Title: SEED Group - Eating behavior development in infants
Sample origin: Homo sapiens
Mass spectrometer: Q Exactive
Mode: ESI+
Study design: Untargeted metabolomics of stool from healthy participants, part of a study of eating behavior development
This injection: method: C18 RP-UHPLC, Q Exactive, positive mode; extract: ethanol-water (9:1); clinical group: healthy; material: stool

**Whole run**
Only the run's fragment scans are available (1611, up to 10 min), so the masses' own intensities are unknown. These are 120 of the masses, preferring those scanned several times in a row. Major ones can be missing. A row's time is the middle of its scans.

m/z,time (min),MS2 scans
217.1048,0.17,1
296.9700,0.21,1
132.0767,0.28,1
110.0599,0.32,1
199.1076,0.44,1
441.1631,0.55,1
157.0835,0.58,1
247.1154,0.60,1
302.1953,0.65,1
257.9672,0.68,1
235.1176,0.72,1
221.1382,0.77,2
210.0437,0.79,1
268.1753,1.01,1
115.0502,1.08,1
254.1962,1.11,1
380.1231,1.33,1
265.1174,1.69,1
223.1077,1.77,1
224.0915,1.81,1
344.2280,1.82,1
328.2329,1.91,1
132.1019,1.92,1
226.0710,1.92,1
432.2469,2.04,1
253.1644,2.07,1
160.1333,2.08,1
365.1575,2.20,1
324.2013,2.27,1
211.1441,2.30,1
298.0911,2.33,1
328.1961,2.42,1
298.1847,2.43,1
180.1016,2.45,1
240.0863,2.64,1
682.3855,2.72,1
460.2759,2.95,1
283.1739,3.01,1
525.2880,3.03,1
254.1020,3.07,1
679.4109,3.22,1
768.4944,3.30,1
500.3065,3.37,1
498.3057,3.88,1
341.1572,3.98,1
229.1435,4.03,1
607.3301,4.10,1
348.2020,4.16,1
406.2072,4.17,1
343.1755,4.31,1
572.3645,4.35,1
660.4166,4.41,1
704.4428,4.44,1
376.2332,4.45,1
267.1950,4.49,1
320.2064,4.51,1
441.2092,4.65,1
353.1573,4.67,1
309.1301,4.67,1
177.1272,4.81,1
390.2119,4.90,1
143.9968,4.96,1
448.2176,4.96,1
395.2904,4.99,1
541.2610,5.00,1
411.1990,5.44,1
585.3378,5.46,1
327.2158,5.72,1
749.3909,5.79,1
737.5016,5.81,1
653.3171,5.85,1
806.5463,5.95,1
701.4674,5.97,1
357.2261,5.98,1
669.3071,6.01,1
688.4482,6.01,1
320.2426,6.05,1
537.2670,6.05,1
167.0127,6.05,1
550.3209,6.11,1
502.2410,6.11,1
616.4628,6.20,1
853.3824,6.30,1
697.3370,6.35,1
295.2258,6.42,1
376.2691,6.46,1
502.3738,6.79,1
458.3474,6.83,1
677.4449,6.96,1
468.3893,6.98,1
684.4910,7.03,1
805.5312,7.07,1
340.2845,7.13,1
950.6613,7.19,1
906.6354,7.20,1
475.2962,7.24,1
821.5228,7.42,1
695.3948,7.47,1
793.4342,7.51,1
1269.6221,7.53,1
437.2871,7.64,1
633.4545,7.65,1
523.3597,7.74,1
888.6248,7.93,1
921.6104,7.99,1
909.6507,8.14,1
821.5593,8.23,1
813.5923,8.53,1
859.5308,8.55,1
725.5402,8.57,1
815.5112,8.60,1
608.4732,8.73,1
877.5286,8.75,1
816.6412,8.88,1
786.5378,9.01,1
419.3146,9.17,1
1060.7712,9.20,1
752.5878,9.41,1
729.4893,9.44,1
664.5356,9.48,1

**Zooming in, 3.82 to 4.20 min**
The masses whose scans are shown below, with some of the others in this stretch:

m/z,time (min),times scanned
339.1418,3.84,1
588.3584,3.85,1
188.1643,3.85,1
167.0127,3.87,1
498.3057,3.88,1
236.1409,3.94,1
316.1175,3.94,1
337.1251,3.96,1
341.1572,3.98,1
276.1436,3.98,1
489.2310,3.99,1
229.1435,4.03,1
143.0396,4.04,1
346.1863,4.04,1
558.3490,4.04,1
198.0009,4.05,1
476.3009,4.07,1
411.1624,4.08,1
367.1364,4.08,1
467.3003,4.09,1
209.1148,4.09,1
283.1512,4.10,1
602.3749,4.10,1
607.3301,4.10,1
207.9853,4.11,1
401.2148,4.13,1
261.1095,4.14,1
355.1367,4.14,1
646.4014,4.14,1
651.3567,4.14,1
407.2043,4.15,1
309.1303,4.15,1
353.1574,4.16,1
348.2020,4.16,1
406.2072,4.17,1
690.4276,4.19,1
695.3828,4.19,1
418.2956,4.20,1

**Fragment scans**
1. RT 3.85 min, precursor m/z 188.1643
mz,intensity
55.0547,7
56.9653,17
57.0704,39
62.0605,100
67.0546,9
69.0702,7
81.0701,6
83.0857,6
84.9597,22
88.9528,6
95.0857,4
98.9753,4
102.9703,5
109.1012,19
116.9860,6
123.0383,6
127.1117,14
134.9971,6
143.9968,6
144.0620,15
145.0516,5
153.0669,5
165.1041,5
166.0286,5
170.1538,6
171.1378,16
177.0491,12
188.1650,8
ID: C10H22NO2+; most likely C10H21NO2 as [M+H]+. No structure assigned. Estimated probability 0.97.
Possible structures for C10H21NO2 [M+H]+ (probability): NAE 8:0, CCCCCCCC(=O)NCCO (0.35); something else (0.65)
Annotated peaks: 55.0547 = C4H7+ (loss of C6H15NO2); 57.0704 = C4H9+ (loss of C6H13NO2); 62.0605 = C2H8NO+ (loss of C8H14O); 67.0546 = C5H7+; 69.0702 = C5H9+ (loss of C5H13NO2); 81.0701 = C6H9+; 83.0857 = C6H11+ (loss of C4H11NO2); 95.0857 = C7H11+; 109.1012 = C8H13+; 127.1117 = C8H15O+ (loss of C2H7NO); 170.1538 = C10H20NO+ (loss of H2O); 171.1378 = C10H19O2+ (loss of NH3); 188.1650 = C10H22NO2+ precursor

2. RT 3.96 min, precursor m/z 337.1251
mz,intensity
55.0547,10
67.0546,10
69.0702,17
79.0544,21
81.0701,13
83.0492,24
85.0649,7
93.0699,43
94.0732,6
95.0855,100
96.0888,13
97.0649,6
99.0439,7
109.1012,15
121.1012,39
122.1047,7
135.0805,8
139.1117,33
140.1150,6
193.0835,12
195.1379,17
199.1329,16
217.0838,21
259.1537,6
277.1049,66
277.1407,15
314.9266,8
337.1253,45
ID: C15H22NaO7+; most likely C15H22O7 as [M+Na]+. No structure assigned. Estimated probability 0.93.
Annotated peaks: 55.0547 = C4H7+; 67.0546 = C5H7+; 69.0702 = C5H9+; 79.0544 = C6H7+; 81.0701 = C6H9+; 83.0492 = C5H7O+; 85.0649 = C5H9O+; 93.0699 = C7H9+; 95.0855 = C7H11+; 97.0649 = C6H9O+; 99.0439 = C5H7O2+; 109.1012 = C8H13+; 121.1012 = C9H13+; 135.0805 = C9H11O+; 139.1117 = C9H15O+ (loss of C6H7NaO6); 193.0835 = C9H14NaO3+ (loss of C6H8O4); 195.1379 = C12H19O2+ (loss of C3H3NaO5); 199.1329 = C11H19O3+ (loss of C4H3NaO4); 217.0838 = C11H14NaO3+ (loss of C4H8O4); 277.1049 = C13H18NaO5+ (loss of C2H4O2); 337.1253 = C15H22NaO7+ precursor

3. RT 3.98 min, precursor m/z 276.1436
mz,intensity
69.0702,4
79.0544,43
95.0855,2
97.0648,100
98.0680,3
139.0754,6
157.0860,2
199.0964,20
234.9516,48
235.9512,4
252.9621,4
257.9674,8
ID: C12H22NO6+; most likely C12H18O6 as [M+NH4]+. No structure assigned. Estimated probability 0.99. Likely class: Carboxylic acids and derivatives.
Possible structures for C12H18O6 [M+NH4]+ (probability): (3,4-diacetyloxycyclohexyl) acetate, CC(=O)OC1CCC(OC(C)=O)C(OC(C)=O)C1 (0.06); (2,3-diacetyloxycyclohexyl) acetate, CC(=O)OC1CCCC(OC(C)=O)C1OC(C)=O (0.05); [(2R,3S)-2,3-diacetyloxyhex-5-enyl] acetate, C=CCC(OC(C)=O)C(COC(C)=O)OC(C)=O (0.04); 2,2-bis(acetyloxymethyl)but-3-enyl acetate, C=CC(COC(C)=O)(COC(C)=O)COC(C)=O (0.03); 2,3-bis(acetyloxymethyl)but-3-enyl acetate, C=C(COC(C)=O)C(COC(C)=O)COC(C)=O (0.03); something else (0.79)
Annotated peaks: 69.0702 = C5H9+; 79.0544 = C6H7+ (loss of C6H15NO6); 97.0648 = C6H9O+ (loss of C6H13NO5); 139.0754 = C8H11O2+ (loss of C4H11NO4); 199.0964 = C10H15O4+ (loss of C2H7NO2)

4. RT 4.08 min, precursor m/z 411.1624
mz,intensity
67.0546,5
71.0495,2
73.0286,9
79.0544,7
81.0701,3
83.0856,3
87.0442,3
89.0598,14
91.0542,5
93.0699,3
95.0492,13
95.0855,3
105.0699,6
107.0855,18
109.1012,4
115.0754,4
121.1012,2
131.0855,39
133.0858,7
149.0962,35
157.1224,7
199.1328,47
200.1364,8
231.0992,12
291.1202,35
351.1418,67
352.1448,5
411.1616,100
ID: C18H28NaO9+; most likely C18H28O9 as [M+Na]+. No structure assigned. Estimated probability 0.97.
Possible structures for C18H28O9 [M+Na]+ (probability): CC(=O)OCC(OC(C)=O)C1(C)CCC(C(C)(COC(C)=O)OC(C)=O)O1 (0.09); CC(=O)OCC(C)C(OC(C)=O)C1OC(OC(C)=O)CC(OC(C)=O)C1C (0.03); something else (0.88)
Annotated peaks: 67.0546 = C5H7+; 73.0286 = C3H5O2+; 79.0544 = C6H7+; 87.0442 = C4H7O2+; 89.0598 = C4H9O2+; 91.0542 = C7H7+; 93.0699 = C7H9+; 95.0492 = C6H7O+; 95.0855 = C7H11+; 105.0699 = C8H9+; 107.0855 = C8H11+; 109.1012 = C8H13+; 115.0754 = C6H11O2+; 131.0855 = C10H11+; 149.0962 = C10H13O+; 157.1224 = C9H17O2+; 199.1328 = C11H19O3+; 231.0992 = C12H16NaO3+ (loss of C6H12O6); 291.1202 = C14H20NaO5+ (loss of C4H8O4); 351.1418 = C16H24NaO7+ (loss of C2H4O2); 411.1616 = C18H28NaO9+ precursor

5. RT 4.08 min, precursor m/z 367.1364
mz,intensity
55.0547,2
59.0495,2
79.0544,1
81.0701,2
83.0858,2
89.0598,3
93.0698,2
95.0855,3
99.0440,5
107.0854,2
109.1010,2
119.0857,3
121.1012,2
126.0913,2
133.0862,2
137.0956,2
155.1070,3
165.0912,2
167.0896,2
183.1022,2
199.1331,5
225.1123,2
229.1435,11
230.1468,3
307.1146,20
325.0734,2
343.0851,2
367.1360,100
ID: C16H24NaO8+; most likely C16H24O8 as [M+Na]+. No structure assigned. Estimated probability 0.98.
Possible structures for C16H24O8 [M+Na]+ (probability): CC(=O)OC1C(C)C(C)C(OC(C)=O)C(OC(C)=O)C1OC(C)=O (0.06); CCCCC(OC(C)=O)C(O)C(O)C1OC(=O)C=CC1OC(C)=O (0.04); something else (0.90)
Annotated peaks: 55.0547 = C4H7+; 59.0495 = C3H7O+; 79.0544 = C6H7+; 81.0701 = C6H9+; 83.0858 = C6H11+; 89.0598 = C4H9O2+; 93.0698 = C7H9+; 95.0855 = C7H11+; 99.0440 = C5H7O2+; 107.0854 = C8H11+; 109.1010 = C8H13+; 119.0857 = C9H11+; 121.1012 = C9H13+; 137.0956 = C9H13O+; 155.1070 = C9H15O2+; 165.0912 = C10H13O2+; 183.1022 = C10H15O3+ (loss of C6H9NaO5); 199.1331 = C11H19O3+ (loss of C5H5NaO5); 225.1123 = C12H17O4+ (loss of C4H7NaO4); 229.1435 = C12H21O4+ (loss of C4H3NaO4); 307.1146 = C14H20NaO6+ (loss of C2H4O2); 367.1360 = C16H24NaO8+ precursor

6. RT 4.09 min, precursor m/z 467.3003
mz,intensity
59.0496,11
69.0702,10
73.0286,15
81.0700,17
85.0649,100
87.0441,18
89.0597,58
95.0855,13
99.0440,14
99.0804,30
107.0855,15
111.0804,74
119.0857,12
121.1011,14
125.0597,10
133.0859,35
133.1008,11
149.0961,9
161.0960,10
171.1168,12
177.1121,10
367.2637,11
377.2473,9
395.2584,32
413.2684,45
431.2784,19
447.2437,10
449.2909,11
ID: C26H43O7+; most likely C26H42O7 as [M+H]+. No structure assigned. Estimated probability 0.73.
Annotated peaks: 59.0496 = C3H7O+; 69.0702 = C5H9+; 73.0286 = C3H5O2+; 81.0700 = C6H9+; 85.0649 = C5H9O+; 87.0441 = C4H7O2+; 95.0855 = C7H11+; 99.0440 = C5H7O2+; 99.0804 = C6H11O+; 107.0855 = C8H11+; 111.0804 = C7H11O+; 119.0857 = C9H11+; 121.1011 = C9H13+; 125.0597 = C7H9O2+; 149.0961 = C10H13O+; 161.0960 = C11H13O+; 171.1168 = C13H15+; 367.2637 = C25H35O2+; 377.2473 = C26H33O2+; 395.2584 = C26H35O3+; 413.2684 = C26H37O4+ (loss of 3 H2O); 431.2784 = C26H39O5+ (loss of 2 H2O); 449.2909 = C26H41O6+ (loss of H2O)

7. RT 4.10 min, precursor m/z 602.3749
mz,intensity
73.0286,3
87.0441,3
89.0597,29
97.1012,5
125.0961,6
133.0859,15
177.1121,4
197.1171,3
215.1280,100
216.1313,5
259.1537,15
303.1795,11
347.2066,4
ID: C27H56NO13+; most likely C27H52O13 as [M+NH4]+. No structure assigned. Estimated probability 0.98.
Possible structures for C27H52O13 [M+NH4]+ (probability): O=C(O)CCCCCCCC(=O)OCCOCCOCCOCCOCCOCCOCCOCCOCCO (in silico) (0.15); O=C(CCCCCCCC(=O)OCCOCCOCCOCCOCCO)OCCOCCOCCOCCO (in silico) (0.07); something else (0.78)
Annotated peaks: 89.0597 = C4H9O2+; 97.1012 = C7H13+; 125.0961 = C8H13O+; 215.1280 = C11H19O4+; 259.1537 = C13H23O5+; 303.1795 = C15H27O6+

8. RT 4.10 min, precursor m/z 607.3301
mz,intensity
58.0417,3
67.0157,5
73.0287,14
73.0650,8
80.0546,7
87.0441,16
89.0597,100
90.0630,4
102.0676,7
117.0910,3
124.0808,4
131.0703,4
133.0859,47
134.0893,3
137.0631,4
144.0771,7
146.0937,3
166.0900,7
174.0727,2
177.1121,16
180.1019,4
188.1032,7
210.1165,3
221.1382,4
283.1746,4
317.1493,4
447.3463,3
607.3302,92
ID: Elutes with scan 7, and the two masses fit one molecule, C27H52O13, as [M+NH4]+ there and [M+Na]+ here. From this scan alone: Best ion formula, uncertain: C29H51O13+. This scan alone may not settle the call. Estimated probability 0.82.
Possible structures for C29H50O13 [M+H]+ (probability): O=Cc1ccc(OCCOCCOCCOCCOCCOCCOCCOCCOCCOCCOCCO)cc1 (0.15); something else (0.85)
Annotated peaks: 73.0287 = C3H5O2+; 73.0650 = C4H9O+; 87.0441 = C4H7O2+; 89.0597 = C4H9O2+; 177.1121 = C8H17O4+; 221.1382 = C10H21O5+; 607.3302 = C29H51O13+ precursor

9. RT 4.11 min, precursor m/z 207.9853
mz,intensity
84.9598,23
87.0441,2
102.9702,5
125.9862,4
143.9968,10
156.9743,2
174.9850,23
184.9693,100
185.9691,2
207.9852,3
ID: Likely inorganic or metal-containing ion. Estimated probability 0.80.

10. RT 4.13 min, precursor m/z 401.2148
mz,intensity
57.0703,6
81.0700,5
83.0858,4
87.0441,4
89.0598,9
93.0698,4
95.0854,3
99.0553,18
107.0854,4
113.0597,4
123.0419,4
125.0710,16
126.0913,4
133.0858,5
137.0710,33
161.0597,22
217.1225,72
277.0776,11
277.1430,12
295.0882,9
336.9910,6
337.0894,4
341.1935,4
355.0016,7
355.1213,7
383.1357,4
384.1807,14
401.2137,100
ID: Fragments with one fitting formula: 137.0710 C7H9N2O+, 126.0913 C7H12NO+, 125.0710 C6H9N2O+, 113.0597 C6H9O2+, 107.0854 C8H11+, 99.0553 C4H7N2O+, 93.0698 C7H9+, 89.0598 C4H9O2+, 87.0441 C4H7O2+, 83.0858 C6H11+, 81.0700 C6H9+, 57.0703 C4H9+.

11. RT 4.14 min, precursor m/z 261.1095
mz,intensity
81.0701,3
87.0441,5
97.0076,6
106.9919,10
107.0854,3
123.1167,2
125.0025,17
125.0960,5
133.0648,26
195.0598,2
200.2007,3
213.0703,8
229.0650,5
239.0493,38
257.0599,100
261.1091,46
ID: Best ion formula, uncertain: C13H18NaO4+. Another ion of the same compound would help confirm this. Some main peaks are unassigned, so the spectrum may be mixed.

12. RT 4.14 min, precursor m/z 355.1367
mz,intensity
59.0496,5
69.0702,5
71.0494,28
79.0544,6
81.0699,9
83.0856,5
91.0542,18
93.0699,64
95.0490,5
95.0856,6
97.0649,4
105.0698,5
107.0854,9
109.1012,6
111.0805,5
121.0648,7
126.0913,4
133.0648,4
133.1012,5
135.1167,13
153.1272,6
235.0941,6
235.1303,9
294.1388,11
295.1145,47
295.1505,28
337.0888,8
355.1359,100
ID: C15H24NaO8+; most likely C15H24O8 as [M+Na]+. No structure assigned. Estimated probability 0.91.
Annotated peaks: 59.0496 = C3H7O+; 69.0702 = C5H9+; 71.0494 = C4H7O+; 79.0544 = C6H7+; 81.0699 = C6H9+; 83.0856 = C6H11+; 91.0542 = C7H7+; 93.0699 = C7H9+; 95.0490 = C6H7O+; 95.0856 = C7H11+; 97.0649 = C6H9O+; 105.0698 = C8H9+; 107.0854 = C8H11+; 109.1012 = C8H13+; 111.0805 = C7H11O+; 121.0648 = C8H9O+; 133.0648 = C9H9O+; 135.1167 = C10H15+; 153.1272 = C10H17O+; 235.0941 = C11H16NaO4+ (loss of C4H8O4); 235.1303 = C12H20NaO3+ (loss of C3H4O5); 295.1145 = C13H20NaO6+ (loss of C2H4O2); 355.1359 = C15H24NaO8+ precursor

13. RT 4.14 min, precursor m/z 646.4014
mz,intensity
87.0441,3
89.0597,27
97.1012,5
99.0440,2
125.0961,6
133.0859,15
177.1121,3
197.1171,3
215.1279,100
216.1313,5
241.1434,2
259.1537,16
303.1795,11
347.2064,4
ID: C29H60NO14+; most likely C29H56O14 as [M+NH4]+. No structure assigned. Estimated probability 0.99.
Possible structures for C29H56O14 [M+NH4]+ (probability): O=C(O)CCCCCCCC(=O)OCCOCCOCCOCCOCCOCCOCCOCCOCCOCCO (in silico) (0.16); something else (0.84)
Annotated peaks: 89.0597 = C4H9O2+; 97.1012 = C7H13+; 125.0961 = C8H13O+; 215.1279 = C11H19O4+; 259.1537 = C13H23O5+; 303.1795 = C15H27O6+; 347.2064 = C17H31O7+

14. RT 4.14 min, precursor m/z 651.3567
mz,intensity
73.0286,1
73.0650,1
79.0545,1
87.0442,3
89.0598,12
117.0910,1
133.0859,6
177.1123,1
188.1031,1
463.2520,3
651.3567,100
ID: Appears at about the same time as scan 13, and together they fit one molecule, C29H56O14, as [M+NH4]+ there and [M+Na]+ here. That would make the ion C29H56NaO14+.
Annotated peaks: 73.0286 = C3H5O2+; 73.0650 = C4H9O+; 79.0545 = C6H7+; 87.0442 = C4H7O2+; 89.0598 = C4H9O2+; 117.0910 = C6H13O2+; 177.1123 = C8H17O4+; 651.3567 = C29H56NaO14+ precursor

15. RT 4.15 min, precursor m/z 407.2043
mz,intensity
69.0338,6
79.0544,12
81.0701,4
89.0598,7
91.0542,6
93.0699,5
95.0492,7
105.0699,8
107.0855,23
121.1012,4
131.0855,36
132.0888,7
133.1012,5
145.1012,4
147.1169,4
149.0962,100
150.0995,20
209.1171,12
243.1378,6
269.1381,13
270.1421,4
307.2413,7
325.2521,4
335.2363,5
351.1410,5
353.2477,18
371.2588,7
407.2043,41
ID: C20H32NaO7+; most likely C20H32O7 as [M+Na]+. No structure assigned. Estimated probability 0.73.
Annotated peaks: 69.0338 = C4H5O+; 79.0544 = C6H7+; 81.0701 = C6H9+; 89.0598 = C4H9O2+; 91.0542 = C7H7+; 93.0699 = C7H9+; 95.0492 = C6H7O+; 105.0699 = C8H9+; 107.0855 = C8H11+; 121.1012 = C9H13+; 131.0855 = C10H11+; 145.1012 = C11H13+; 149.0962 = C10H13O+; 209.1171 = C12H17O3+ (loss of C8H15NaO4); 269.1381 = C14H21O5+ (loss of C6H11NaO2); 351.1410 = C16H24NaO7+ (loss of C4H8); 407.2043 = C20H32NaO7+ precursor

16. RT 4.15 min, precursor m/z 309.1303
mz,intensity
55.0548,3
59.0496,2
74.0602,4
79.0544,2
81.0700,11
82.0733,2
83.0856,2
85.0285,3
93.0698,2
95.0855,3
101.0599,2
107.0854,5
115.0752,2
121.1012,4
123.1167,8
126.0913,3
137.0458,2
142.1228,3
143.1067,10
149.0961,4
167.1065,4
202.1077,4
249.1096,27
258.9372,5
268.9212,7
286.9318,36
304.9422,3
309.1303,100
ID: C14H22NaO6+; most likely C14H22O6 as [M+Na]+. No structure assigned. Estimated probability 0.76.
Annotated peaks: 55.0548 = C4H7+; 59.0496 = C3H7O+; 79.0544 = C6H7+; 81.0700 = C6H9+; 83.0856 = C6H11+; 85.0285 = C4H5O2+; 93.0698 = C7H9+; 95.0855 = C7H11+; 101.0599 = C5H9O2+; 107.0854 = C8H11+; 115.0752 = C6H11O2+ (loss of C8H11NaO4); 121.1012 = C9H13+ (loss of C5H9NaO6); 123.1167 = C9H15+ (loss of C5H7NaO6); 143.1067 = C8H15O2+ (loss of C6H7NaO4); 149.0961 = C10H13O+ (loss of C4H9NaO5); 167.1065 = C10H15O2+ (loss of C4H7NaO4); 249.1096 = C12H18NaO4+ (loss of C2H4O2); 309.1303 = C14H22NaO6+ precursor

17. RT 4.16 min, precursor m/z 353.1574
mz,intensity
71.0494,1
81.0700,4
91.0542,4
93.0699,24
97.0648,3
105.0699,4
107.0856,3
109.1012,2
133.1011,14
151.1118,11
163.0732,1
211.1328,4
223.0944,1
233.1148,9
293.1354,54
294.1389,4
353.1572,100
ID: C16H26NaO7+; most likely C16H26O7 as [M+Na]+. No structure assigned. Estimated probability 0.95.
Annotated peaks: 81.0700 = C6H9+; 91.0542 = C7H7+; 93.0699 = C7H9+; 97.0648 = C6H9O+; 105.0699 = C8H9+; 107.0856 = C8H11+; 151.1118 = C10H15O+; 211.1328 = C12H19O3+ (loss of C4H7NaO4); 233.1148 = C12H18NaO3+ (loss of C4H8O4); 293.1354 = C14H22NaO5+ (loss of C2H4O2); 353.1572 = C16H26NaO7+ precursor

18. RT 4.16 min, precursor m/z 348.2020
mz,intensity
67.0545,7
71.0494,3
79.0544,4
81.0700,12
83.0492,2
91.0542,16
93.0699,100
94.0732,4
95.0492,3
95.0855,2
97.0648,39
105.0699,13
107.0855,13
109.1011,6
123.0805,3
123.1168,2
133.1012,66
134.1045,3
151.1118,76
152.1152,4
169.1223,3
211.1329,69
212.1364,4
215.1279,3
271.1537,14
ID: Comes out with scan 17, and the two masses fit one molecule, C16H26O7, as [M+Na]+ there and [M+NH4]+ here. The ion is then C16H30NO7+.
Annotated peaks: 67.0545 = C5H7+; 81.0700 = C6H9+; 91.0542 = C7H7+; 93.0699 = C7H9+; 97.0648 = C6H9O+; 105.0699 = C8H9+; 107.0855 = C8H11+; 109.1011 = C8H13+; 151.1118 = C10H15O+ (loss of C6H15NO6); 211.1329 = C12H19O3+ (loss of C4H11NO4); 271.1537 = C14H23O5+ (loss of C2H7NO2)

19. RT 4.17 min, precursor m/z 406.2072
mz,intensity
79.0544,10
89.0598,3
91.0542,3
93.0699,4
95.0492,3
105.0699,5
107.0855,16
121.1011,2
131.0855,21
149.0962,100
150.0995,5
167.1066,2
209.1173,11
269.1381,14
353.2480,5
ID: C18H32NO9+; most likely C18H28O9 as [M+NH4]+. No structure assigned. Estimated probability 0.98.
Possible structures for C18H28O9 [M+NH4]+ (probability): CC(=O)OCC(OC(C)=O)C1(C)CCC(C(C)(COC(C)=O)OC(C)=O)O1 (0.11); something else (0.89)
Annotated peaks: 79.0544 = C6H7+; 105.0699 = C8H9+; 107.0855 = C8H11+; 131.0855 = C10H11+; 149.0962 = C10H13O+; 209.1173 = C12H17O3+ (loss of C6H15NO6); 269.1381 = C14H21O5+ (loss of C4H11NO4)

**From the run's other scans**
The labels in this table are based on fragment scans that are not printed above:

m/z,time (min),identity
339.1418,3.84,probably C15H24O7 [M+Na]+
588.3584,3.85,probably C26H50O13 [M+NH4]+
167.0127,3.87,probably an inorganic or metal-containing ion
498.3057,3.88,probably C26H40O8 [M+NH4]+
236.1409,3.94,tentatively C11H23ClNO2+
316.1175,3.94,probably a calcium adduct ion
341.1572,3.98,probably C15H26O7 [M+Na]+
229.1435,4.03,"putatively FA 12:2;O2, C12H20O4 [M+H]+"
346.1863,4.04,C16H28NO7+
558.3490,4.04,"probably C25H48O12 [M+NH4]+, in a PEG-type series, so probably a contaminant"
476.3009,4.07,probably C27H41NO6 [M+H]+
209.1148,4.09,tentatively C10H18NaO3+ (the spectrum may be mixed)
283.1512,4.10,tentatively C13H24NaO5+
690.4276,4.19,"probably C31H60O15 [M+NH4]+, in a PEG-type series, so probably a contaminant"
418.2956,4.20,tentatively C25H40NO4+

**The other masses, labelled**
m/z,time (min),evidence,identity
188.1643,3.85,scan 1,probably C10H21NO2 [M+H]+
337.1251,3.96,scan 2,probably C15H22O7 [M+Na]+
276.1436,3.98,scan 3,probably C12H18O6 [M+NH4]+
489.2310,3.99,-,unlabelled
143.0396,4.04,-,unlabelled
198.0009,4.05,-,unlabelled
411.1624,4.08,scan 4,probably C18H28O9 [M+Na]+
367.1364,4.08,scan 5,probably C16H24O8 [M+Na]+
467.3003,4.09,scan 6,probably C26H42O7 [M+H]+
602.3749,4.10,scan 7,"probably C27H52O13 [M+NH4]+, in a PEG-type series, so probably a contaminant"
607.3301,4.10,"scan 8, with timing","tentatively C29H51O13+, though it may just be [M+Na]+ of the molecule that gives 602.3749 (C27H52O13)"
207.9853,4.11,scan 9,probably an inorganic or metal-containing ion
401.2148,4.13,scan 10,unlabelled
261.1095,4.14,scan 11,tentatively C13H18NaO4+ (the spectrum may be mixed)
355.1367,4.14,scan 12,probably C15H24O8 [M+Na]+
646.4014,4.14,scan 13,"probably C29H56O14 [M+NH4]+, in a PEG-type series, so probably a contaminant"
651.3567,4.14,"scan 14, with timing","probably [M+Na]+ of the molecule that gives 646.4014 (C29H56O14), in a PEG-type series, so probably a contaminant"
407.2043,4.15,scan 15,probably C20H32O7 [M+Na]+
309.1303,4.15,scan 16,probably C14H22O6 [M+Na]+
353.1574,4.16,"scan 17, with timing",probably [M+Na]+ of the molecule that gives 348.2020 (C16H26O7)
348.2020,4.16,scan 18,probably C16H26O7 [M+NH4]+
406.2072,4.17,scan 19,probably C18H28O9 [M+NH4]+
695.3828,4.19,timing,"probably [M+Na]+ of the molecule that gives 690.4276 (C31H60O15), in a PEG-type series, so probably a contaminant"

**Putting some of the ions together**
- At 4.14 min, 2 masses probably come from one molecule, C29H56O14, in a PEG-type series, so probably a contaminant: 646.4014 [M+NH4]+ and 651.3567 [M+Na]+.
- At 4.16 min, 2 masses probably come from one molecule, C16H26O7: 348.2020 [M+NH4]+ and 353.1574 [M+Na]+.
- At 4.19 min, 2 masses probably come from one molecule, C31H60O15, in a PEG-type series, so probably a contaminant: 690.4276 [M+NH4]+ and 695.3828 [M+Na]+.